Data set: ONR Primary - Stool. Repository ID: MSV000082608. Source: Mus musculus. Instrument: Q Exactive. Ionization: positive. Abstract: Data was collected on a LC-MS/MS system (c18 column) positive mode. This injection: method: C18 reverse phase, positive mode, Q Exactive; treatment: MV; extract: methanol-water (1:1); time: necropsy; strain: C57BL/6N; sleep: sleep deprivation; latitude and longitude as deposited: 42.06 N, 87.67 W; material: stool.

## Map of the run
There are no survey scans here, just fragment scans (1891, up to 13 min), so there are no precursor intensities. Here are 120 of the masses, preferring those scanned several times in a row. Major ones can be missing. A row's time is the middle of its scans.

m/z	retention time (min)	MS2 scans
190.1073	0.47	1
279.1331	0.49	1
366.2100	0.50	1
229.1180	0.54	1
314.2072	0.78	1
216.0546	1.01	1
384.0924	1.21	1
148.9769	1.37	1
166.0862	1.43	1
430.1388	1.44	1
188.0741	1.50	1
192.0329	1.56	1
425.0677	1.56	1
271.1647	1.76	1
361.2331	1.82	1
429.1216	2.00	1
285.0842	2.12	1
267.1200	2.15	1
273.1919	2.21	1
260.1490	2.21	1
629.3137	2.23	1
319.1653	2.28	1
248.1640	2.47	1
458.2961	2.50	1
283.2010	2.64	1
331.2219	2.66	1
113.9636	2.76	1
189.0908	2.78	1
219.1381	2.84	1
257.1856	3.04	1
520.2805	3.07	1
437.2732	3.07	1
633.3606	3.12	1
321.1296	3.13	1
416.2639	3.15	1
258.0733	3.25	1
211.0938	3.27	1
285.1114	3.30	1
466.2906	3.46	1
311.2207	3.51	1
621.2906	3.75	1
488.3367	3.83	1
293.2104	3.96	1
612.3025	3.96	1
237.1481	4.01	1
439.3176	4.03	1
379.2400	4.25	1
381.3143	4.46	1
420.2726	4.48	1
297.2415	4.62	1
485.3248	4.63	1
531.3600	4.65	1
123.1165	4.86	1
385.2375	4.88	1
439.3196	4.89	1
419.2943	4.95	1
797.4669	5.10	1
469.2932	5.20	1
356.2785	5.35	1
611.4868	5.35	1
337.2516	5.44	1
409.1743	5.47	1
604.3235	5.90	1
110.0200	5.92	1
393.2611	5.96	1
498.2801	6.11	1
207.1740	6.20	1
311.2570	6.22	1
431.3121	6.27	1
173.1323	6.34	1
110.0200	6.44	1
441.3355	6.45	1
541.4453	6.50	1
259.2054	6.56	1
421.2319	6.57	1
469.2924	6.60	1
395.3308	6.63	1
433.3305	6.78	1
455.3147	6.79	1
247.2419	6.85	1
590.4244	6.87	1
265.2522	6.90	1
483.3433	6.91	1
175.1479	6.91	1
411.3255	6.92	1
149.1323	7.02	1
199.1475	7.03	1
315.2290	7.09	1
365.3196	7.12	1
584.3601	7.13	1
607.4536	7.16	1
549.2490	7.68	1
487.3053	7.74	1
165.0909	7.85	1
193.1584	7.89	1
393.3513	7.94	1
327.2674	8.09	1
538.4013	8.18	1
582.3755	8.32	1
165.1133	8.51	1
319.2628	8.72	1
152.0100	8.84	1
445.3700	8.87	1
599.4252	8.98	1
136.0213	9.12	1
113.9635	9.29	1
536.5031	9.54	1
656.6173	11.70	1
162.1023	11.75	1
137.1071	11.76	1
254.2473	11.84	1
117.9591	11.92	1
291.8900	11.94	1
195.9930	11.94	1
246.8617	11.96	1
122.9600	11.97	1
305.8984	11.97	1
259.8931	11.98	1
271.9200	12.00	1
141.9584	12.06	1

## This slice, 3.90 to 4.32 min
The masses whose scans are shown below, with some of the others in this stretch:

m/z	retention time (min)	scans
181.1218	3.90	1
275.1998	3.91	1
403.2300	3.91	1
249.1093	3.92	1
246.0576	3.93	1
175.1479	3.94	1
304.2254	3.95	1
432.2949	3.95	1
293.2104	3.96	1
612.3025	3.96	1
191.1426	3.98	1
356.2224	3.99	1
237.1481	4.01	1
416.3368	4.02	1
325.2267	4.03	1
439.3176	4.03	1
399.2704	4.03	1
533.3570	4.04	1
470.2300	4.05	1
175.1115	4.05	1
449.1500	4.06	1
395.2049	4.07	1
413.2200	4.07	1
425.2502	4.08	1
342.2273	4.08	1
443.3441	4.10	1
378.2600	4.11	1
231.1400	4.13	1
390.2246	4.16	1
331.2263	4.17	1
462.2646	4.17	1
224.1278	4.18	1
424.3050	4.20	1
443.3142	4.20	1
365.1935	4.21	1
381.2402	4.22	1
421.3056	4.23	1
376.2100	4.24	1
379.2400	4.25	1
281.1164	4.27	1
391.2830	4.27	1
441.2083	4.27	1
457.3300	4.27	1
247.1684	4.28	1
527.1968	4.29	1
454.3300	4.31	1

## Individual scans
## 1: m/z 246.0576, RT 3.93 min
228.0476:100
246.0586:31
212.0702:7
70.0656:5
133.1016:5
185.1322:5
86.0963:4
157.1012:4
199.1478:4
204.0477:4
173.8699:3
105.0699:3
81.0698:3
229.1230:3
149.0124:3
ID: C13H12NO2S+; most likely C13H11NO2S as [M+H]+. No structure assigned. Estimated probability 0.88.
Peak formulas, by exact mass: 246.0586: precursor; 228.0476: C13H10NOS+ (loss of H2O); 212.0702: C13H10NO2+ (loss of H2S)

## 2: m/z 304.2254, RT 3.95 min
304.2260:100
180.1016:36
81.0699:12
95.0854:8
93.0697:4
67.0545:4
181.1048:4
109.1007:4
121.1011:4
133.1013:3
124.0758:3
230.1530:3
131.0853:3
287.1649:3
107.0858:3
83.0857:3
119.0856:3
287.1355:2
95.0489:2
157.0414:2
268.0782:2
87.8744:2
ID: Ion formula probably C19H30NO2+. Estimated probability 0.79.
Peak formulas, by exact mass: 304.2260: precursor; 230.1530: C15H20NO+ (loss of C4H10O); 180.1016: C10H14NO2+; 133.1013: C10H13+; 131.0853: C10H11+; 124.0758: C7H10NO+; 121.1011: C9H13+; 119.0856: C9H11+; 109.1007: C8H13+; 107.0858: C8H11+; 95.0854: C7H11+; 95.0489: C6H7O+; 93.0697: C7H9+; 83.0857: C6H11+; 81.0699: C6H9+; 67.0545: C5H7+

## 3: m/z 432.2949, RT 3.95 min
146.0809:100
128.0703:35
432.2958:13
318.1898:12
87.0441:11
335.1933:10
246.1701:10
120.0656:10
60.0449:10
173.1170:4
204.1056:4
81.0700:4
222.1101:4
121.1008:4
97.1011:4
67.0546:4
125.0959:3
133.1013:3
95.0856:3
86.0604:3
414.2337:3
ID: Ion formula probably C22H42NO7+. A better scan would help confirm this. Estimated probability 0.74.
Peak formulas, by exact mass: 432.2958: precursor; 318.1898: C15H28NO6+; 246.1701: C12H24NO4+; 173.1170: C9H17O3+; 146.0809: C6H12NO3+; 128.0703: C6H10NO2+; 120.0656: C4H10NO3+; 87.0441: C4H7O2+; 60.0449: C2H6NO+

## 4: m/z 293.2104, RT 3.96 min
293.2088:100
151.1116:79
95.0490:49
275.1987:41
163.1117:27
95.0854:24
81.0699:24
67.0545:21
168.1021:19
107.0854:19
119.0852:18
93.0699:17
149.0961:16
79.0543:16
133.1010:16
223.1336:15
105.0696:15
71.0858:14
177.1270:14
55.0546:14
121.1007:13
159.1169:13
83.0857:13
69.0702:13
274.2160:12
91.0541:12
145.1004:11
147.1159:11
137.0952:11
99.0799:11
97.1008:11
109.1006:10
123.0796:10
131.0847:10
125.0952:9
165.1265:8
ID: Fragments with one fitting formula: 163.1117 C11H15O+, 159.1169 C12H15+, 151.1116 C10H15O+, 149.0961 C10H13O+, 145.1004 C11H13+, 133.1010 C10H13+, 131.0847 C10H11+, 121.1007 C9H13+, 119.0852 C9H11+, 109.1006 C8H13+, 107.0854 C8H11+, 105.0696 C8H9+, 97.1008 C7H13+, 95.0854 C7H11+, 95.0490 C6H7O+, 93.0699 C7H9+, 91.0541 C7H7+, 83.0857 C6H11+, 81.0699 C6H9+, 79.0543 C6H7+, 71.0858 C5H11+, 69.0702 C5H9+, 67.0545 C5H7+, 55.0546 C4H7+.

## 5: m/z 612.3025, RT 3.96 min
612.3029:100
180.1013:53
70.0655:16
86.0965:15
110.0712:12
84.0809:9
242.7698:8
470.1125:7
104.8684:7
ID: C34H43N3NaO6+; most likely C34H43N3O6 as [M+Na]+. No structure assigned. Another ion of the same compound would help confirm this. Estimated probability 0.82.
Peak formulas, by exact mass: 612.3029: precursor; 180.1013: C10H14NO2+; 110.0712: C5H8N3+; 86.0965: C5H12N+; 84.0809: C5H10N+; 70.0655: C4H8N+

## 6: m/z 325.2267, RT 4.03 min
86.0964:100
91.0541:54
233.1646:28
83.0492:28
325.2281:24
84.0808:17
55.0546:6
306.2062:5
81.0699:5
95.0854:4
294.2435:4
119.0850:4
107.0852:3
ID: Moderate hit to Denatonium, CC[N+](CC)(CC(=O)Nc1c(C)cccc1C)Cc1ccccc1; C21H29N2O as [M]+. The formula is firmer than the structure.
Peak formulas, by exact mass: 325.2281: precursor; 233.1646: C14H21N2O+ (loss of C7H8); 91.0541: C7H7+; 86.0964: C5H12N+; 84.0808: C5H10N+

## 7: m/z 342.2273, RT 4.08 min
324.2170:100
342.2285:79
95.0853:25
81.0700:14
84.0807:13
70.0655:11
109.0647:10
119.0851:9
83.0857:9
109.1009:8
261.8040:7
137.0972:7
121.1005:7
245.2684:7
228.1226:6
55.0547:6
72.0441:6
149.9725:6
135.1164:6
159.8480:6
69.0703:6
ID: Ion formula probably C18H32NO5+. Another ion of the same compound would help confirm this. Estimated probability 0.61.
Peak formulas, by exact mass: 342.2285: precursor; 324.2170: C18H30NO4+ (loss of H2O); 228.1226: C11H18NO4+; 135.1164: C10H15+; 121.1005: C9H13+; 119.0851: C9H11+; 109.1009: C8H13+; 109.0647: C7H9O+; 95.0853: C7H11+; 83.0857: C6H11+; 81.0700: C6H9+; 69.0703: C5H9+; 55.0547: C4H7+

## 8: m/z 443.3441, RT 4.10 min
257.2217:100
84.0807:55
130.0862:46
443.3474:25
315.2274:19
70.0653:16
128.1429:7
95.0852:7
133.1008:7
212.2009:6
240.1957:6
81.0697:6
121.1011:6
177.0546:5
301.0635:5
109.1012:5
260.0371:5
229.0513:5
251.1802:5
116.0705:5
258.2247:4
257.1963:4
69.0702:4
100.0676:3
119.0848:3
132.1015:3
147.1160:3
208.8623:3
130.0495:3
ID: Fragments with one fitting formula: 133.1008 C10H13+, 130.0862 C6H12NO2+, 128.1429 C8H18N+, 121.1011 C9H13+, 109.1012 C8H13+, 95.0852 C7H11+, 84.0807 C5H10N+, 81.0697 C6H9+, 70.0653 C4H8N+.

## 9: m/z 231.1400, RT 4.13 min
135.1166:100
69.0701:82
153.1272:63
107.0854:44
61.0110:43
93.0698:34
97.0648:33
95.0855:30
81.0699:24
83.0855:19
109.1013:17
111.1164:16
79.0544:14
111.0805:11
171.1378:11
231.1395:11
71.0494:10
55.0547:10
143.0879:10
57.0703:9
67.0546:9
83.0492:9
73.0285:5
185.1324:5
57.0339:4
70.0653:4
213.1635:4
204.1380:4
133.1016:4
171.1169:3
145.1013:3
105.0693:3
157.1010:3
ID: Composition C12H23O2S+; not identified further. Estimated probability 0.99.
Peak formulas, by exact mass: 231.1395: precursor; 171.1378: C10H19O2+ (loss of C2H4S); 153.1272: C10H17O+ (loss of C2H6OS); 143.0879: C8H15S+ (loss of C4H8O2); 135.1166: C10H15+; 111.1164: C8H15+; 111.0805: C7H11O+; 109.1013: C8H13+; 107.0854: C8H11+; 97.0648: C6H9O+; 95.0855: C7H11+; 93.0698: C7H9+; 83.0855: C6H11+; 83.0492: C5H7O+; 81.0699: C6H9+; 79.0544: C6H7+; 73.0285: C3H5O2+; 71.0494: C4H7O+; 69.0701: C5H9+; 67.0546: C5H7+; 61.0110: C2H5S+; 57.0703: C4H9+; 57.0339: C3H5O+; 55.0547: C4H7+

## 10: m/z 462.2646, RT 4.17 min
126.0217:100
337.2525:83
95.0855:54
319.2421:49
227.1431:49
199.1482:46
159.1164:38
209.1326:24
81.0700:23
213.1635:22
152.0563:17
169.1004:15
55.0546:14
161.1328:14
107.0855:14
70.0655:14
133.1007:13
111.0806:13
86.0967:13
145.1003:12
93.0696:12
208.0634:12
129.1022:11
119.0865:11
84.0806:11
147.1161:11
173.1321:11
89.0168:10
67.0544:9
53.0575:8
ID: Ion formula probably C26H40NO4S+. Estimated probability 0.64.
Peak formulas, by exact mass: 337.2525: C24H33O+; 319.2421: C24H31+; 227.1431: C16H19O+; 213.1635: C16H21+; 209.1326: C16H17+; 208.0634: C7H14NO4S+; 199.1482: C15H19+; 173.1321: C13H17+; 169.1004: C13H13+; 161.1328: C12H17+; 159.1164: C12H15+; 147.1161: C11H15+; 145.1003: C11H13+; 133.1007: C10H13+; 126.0217: C2H8NO3S+; 111.0806: C7H11O+; 107.0855: C8H11+; 95.0855: C7H11+; 93.0696: C7H9+; 86.0967: C5H12N+; 84.0806: C5H10N+; 81.0700: C6H9+; 70.0655: C4H8N+; 67.0544: C5H7+; 55.0546: C4H7+

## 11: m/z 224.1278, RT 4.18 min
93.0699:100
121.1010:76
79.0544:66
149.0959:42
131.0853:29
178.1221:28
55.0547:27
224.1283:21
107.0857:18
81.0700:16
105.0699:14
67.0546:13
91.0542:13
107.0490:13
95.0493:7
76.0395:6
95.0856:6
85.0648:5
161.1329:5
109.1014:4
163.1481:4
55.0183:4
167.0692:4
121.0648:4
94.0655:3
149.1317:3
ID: Composition C12H18NO3+; not identified further. Estimated probability 1.00. Class: Carboxylic acids and derivatives.
Peak formulas, by exact mass: 224.1283: precursor; 178.1221: C11H16NO+ (loss of CH2O2); 167.0692: C9H11O3+ (loss of C3H7N); 149.0959: C10H13O+ (loss of C2H5NO2); 131.0853: C10H11+ (loss of C2H7NO3); 121.1010: C9H13+; 109.1014: C8H13+; 107.0857: C8H11+; 107.0490: C7H7O+; 105.0699: C8H9+; 95.0856: C7H11+; 95.0493: C6H7O+; 93.0699: C7H9+; 91.0542: C7H7+; 85.0648: C5H9O+; 81.0700: C6H9+; 79.0544: C6H7+; 76.0395: C2H6NO2+; 67.0546: C5H7+; 55.0547: C4H7+; 55.0183: C3H3O+

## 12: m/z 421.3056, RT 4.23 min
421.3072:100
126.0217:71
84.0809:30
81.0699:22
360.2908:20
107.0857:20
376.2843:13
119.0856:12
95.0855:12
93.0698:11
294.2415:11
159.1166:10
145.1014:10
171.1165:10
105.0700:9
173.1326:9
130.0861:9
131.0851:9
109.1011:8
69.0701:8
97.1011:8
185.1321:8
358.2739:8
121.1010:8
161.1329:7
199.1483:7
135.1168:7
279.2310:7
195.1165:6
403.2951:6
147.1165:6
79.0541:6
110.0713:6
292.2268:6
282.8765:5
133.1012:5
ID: Ion formula probably C24H41N2O4+. Estimated probability 0.80.
Peak formulas, by exact mass: 421.3072: precursor; 403.2951: C24H39N2O3+ (loss of H2O); 376.2843: C23H38NO3+ (loss of CH3NO); 360.2908: C23H38NO2+ (loss of CH3NO2); 358.2739: C23H36NO2+ (loss of CH5NO2); 294.2415: C18H32NO2+; 292.2268: C18H30NO2+; 279.2310: C18H31O2+; 199.1483: C15H19+; 195.1165: C15H15+; 185.1321: C14H17+; 173.1326: C13H17+; 171.1165: C13H15+; 161.1329: C12H17+; 159.1166: C12H15+; 147.1165: C11H15+; 145.1014: C11H13+; 135.1168: C10H15+; 133.1012: C10H13+; 131.0851: C10H11+; 130.0861: C6H12NO2+; 121.1010: C9H13+; 119.0856: C9H11+; 109.1011: C8H13+; 107.0857: C8H11+; 105.0700: C8H9+; 97.1011: C7H13+; 95.0855: C7H11+; 93.0698: C7H9+; 84.0809: C5H10N+; 81.0699: C6H9+; 79.0541: C6H7+; 69.0701: C5H9+

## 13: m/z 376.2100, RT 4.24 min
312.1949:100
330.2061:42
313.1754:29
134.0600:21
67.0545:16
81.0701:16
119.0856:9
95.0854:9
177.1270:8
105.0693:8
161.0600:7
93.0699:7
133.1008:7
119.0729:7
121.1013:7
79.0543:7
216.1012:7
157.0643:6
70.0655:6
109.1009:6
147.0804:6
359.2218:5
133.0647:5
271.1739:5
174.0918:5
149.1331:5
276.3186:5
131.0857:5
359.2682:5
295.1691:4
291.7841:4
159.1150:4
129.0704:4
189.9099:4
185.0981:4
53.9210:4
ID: Ion formula probably C21H30NO5+. Estimated probability 0.79.
Peak formulas, by exact mass: 330.2061: C20H28NO3+ (loss of CH2O2); 312.1949: C20H26NO2+ (loss of CH2O2 + H2O); 295.1691: C20H23O2+; 216.1012: C13H14NO2+; 177.1270: C12H17O+; 174.0918: C11H12NO+; 161.0600: C10H9O2+; 157.0643: C11H9O+; 149.1331: C11H17+; 147.0804: C10H11O+; 134.0600: C8H8NO+; 133.1008: C10H13+; 133.0647: C9H9O+; 131.0857: C10H11+; 129.0704: C10H9+; 121.1013: C9H13+; 119.0856: C9H11+; 109.1009: C8H13+; 105.0693: C8H9+; 95.0854: C7H11+; 93.0699: C7H9+; 81.0701: C6H9+; 79.0543: C6H7+; 70.0655: C4H8N+; 67.0545: C5H7+

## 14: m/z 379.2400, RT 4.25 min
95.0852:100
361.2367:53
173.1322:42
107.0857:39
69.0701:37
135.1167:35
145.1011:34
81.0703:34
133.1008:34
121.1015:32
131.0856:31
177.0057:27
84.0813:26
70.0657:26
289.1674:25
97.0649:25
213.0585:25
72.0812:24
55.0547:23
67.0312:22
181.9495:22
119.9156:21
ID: Fragments with one fitting formula: 173.1322 C13H17+, 145.1011 C11H13+, 135.1167 C10H15+, 133.1008 C10H13+, 131.0856 C10H11+, 121.1015 C9H13+, 107.0857 C8H11+, 97.0649 C6H9O+, 95.0852 C7H11+, 84.0813 C5H10N+, 81.0703 C6H9+, 72.0812 C4H10N+, 70.0657 C4H8N+, 69.0701 C5H9+, 55.0547 C4H7+.

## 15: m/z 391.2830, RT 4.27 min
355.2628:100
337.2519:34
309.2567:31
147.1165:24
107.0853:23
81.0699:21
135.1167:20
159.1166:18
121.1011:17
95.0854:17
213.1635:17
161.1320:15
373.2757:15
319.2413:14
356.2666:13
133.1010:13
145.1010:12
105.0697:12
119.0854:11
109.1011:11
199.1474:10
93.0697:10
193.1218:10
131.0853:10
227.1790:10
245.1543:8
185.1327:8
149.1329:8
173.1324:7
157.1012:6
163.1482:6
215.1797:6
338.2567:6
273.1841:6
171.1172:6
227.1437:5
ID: C24H39O4+; most likely C24H38O4 as [M+H]+. No structure assigned. Estimated probability 0.91. Class: Steroids and steroid derivatives.
Peak formulas, by exact mass: 355.2628: C24H35O2+ (loss of 2 H2O); 337.2519: C24H33O+ (loss of 3 H2O); 319.2413: C24H31+; 309.2567: C23H33+; 273.1841: C18H25O2+; 245.1543: C16H21O2+; 227.1790: C17H23+; 215.1797: C16H23+; 213.1635: C16H21+; 199.1474: C15H19+; 193.1218: C12H17O2+; 185.1327: C14H17+; 173.1324: C13H17+; 171.1172: C13H15+; 163.1482: C12H19+; 161.1320: C12H17+; 159.1166: C12H15+; 157.1012: C12H13+; 149.1329: C11H17+; 147.1165: C11H15+; 145.1010: C11H13+; 135.1167: C10H15+; 133.1010: C10H13+; 131.0853: C10H11+; 121.1011: C9H13+; 119.0854: C9H11+; 109.1011: C8H13+; 107.0853: C8H11+; 105.0697: C8H9+; 95.0854: C7H11+; 93.0697: C7H9+; 81.0699: C6H9+

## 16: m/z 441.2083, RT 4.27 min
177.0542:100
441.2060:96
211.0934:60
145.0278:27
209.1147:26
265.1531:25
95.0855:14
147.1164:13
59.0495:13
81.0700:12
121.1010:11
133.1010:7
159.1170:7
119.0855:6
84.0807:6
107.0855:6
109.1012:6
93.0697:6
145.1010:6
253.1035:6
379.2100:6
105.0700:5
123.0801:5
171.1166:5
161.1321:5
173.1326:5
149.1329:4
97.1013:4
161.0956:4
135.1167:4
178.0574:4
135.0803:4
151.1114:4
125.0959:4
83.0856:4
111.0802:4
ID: Fragments with one fitting formula: 173.1326 C13H17+, 171.1166 C13H15+, 161.1321 C12H17+, 159.1170 C12H15+, 147.1164 C11H15+, 145.1010 C11H13+, 133.1010 C10H13+, 123.0801 C8H11O+, 121.1010 C9H13+, 119.0855 C9H11+, 109.1012 C8H13+, 107.0855 C8H11+, 105.0700 C8H9+, 95.0855 C7H11+, 93.0697 C7H9+, 84.0807 C5H10N+, 81.0700 C6H9+, 59.0495 C3H7O+. Candidate ion formulas, none certain: C20H34NaO9+, score 0.22.

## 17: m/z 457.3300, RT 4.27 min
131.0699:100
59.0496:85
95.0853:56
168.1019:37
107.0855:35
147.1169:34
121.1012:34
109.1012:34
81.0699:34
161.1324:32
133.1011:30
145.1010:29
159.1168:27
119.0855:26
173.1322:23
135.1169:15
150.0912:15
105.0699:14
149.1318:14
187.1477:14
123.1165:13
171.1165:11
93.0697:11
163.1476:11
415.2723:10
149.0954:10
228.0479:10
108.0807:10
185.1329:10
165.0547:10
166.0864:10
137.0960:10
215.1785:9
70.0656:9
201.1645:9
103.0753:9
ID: Composition C29H45O4+; not identified further. A better scan would help confirm this. Estimated probability 0.94.
Peak formulas, by exact mass: 215.1785: C16H23+; 201.1645: C15H21+; 187.1477: C14H19+; 185.1329: C14H17+; 173.1322: C13H17+; 171.1165: C13H15+; 165.0547: C9H9O3+; 163.1476: C12H19+; 161.1324: C12H17+; 159.1168: C12H15+; 149.1318: C11H17+; 149.0954: C10H13O+; 147.1169: C11H15+; 145.1010: C11H13+; 137.0960: C9H13O+; 135.1169: C10H15+; 133.1011: C10H13+; 131.0699: C6H11O3+; 123.1165: C9H15+; 121.1012: C9H13+; 119.0855: C9H11+; 109.1012: C8H13+; 107.0855: C8H11+; 105.0699: C8H9+; 103.0753: C5H11O2+; 95.0853: C7H11+; 93.0697: C7H9+; 81.0699: C6H9+; 59.0496: C3H7O+

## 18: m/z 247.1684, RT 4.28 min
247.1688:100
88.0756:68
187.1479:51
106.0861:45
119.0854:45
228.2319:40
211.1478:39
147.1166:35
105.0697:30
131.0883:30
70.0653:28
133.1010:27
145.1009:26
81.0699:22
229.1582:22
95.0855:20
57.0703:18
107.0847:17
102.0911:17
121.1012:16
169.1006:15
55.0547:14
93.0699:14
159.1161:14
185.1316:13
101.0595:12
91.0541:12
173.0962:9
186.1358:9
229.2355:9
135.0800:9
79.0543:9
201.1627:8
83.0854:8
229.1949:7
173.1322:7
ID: Neutral losses: H2O to 229.1582, 2 H2O to 211.1478, CH2O2 to 201.1627, C2H4O2 to 187.1479. Fragments with one fitting formula: 173.1322 C13H17+, 159.1161 C12H15+, 147.1166 C11H15+, 145.1009 C11H13+, 135.0800 C9H11O+, 133.1010 C10H13+, 121.1012 C9H13+, 119.0854 C9H11+, 105.0697 C8H9+, 101.0595 C5H9O2+, 95.0855 C7H11+, 93.0699 C7H9+, 91.0541 C7H7+, 83.0854 C6H11+, 81.0699 C6H9+, 79.0543 C6H7+, 70.0653 C4H8N+, 57.0703 C4H9+, 55.0547 C4H7+.

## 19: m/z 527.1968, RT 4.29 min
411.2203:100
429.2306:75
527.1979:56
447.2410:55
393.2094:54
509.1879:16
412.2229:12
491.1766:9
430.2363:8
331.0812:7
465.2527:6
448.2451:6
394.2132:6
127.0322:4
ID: Neutral losses: H2O to 509.1879, SO3 to 447.2410. Candidate ion formulas, none certain: C25H36ClN2O6S+, score 0.13.

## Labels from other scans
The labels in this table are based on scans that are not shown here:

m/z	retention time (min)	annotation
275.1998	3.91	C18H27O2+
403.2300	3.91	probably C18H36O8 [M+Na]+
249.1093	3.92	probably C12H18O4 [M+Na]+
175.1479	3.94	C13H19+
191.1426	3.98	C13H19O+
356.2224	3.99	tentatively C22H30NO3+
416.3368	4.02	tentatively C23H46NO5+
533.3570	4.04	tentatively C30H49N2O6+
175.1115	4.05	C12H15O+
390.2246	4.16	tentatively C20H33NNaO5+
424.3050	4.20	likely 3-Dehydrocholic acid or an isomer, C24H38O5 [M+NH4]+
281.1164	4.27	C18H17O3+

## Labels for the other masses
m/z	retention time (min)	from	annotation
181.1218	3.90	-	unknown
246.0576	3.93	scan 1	probably C13H11NO2S [M+H]+
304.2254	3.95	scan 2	tentatively C19H30NO2+
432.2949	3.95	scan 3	tentatively C22H42NO7+
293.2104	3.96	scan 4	unknown
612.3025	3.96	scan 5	probably C34H43N3O6 [M+Na]+
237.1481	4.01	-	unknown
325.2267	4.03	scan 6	tentatively Denatonium or an isomer, C21H29N2O [M]+, usually a lab contaminant
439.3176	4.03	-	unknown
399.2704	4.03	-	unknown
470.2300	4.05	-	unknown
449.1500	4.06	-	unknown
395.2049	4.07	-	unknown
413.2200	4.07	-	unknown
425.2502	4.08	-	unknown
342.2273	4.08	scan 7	tentatively C18H32NO5+
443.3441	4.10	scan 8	unknown
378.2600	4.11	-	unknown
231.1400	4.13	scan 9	C12H23O2S+
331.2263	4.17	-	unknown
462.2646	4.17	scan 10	tentatively C26H40NO4S+
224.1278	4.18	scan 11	C12H18NO3+
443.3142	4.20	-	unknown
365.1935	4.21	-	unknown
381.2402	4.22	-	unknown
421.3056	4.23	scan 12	tentatively C24H41N2O4+
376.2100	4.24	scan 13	tentatively C21H30NO5+
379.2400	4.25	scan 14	unknown
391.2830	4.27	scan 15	probably C24H38O4 [M+H]+
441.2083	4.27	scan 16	unknown
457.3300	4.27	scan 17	probably C29H45O4+
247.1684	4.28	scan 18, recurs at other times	unknown (perhaps background, or a peak's tail)
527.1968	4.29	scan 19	unknown
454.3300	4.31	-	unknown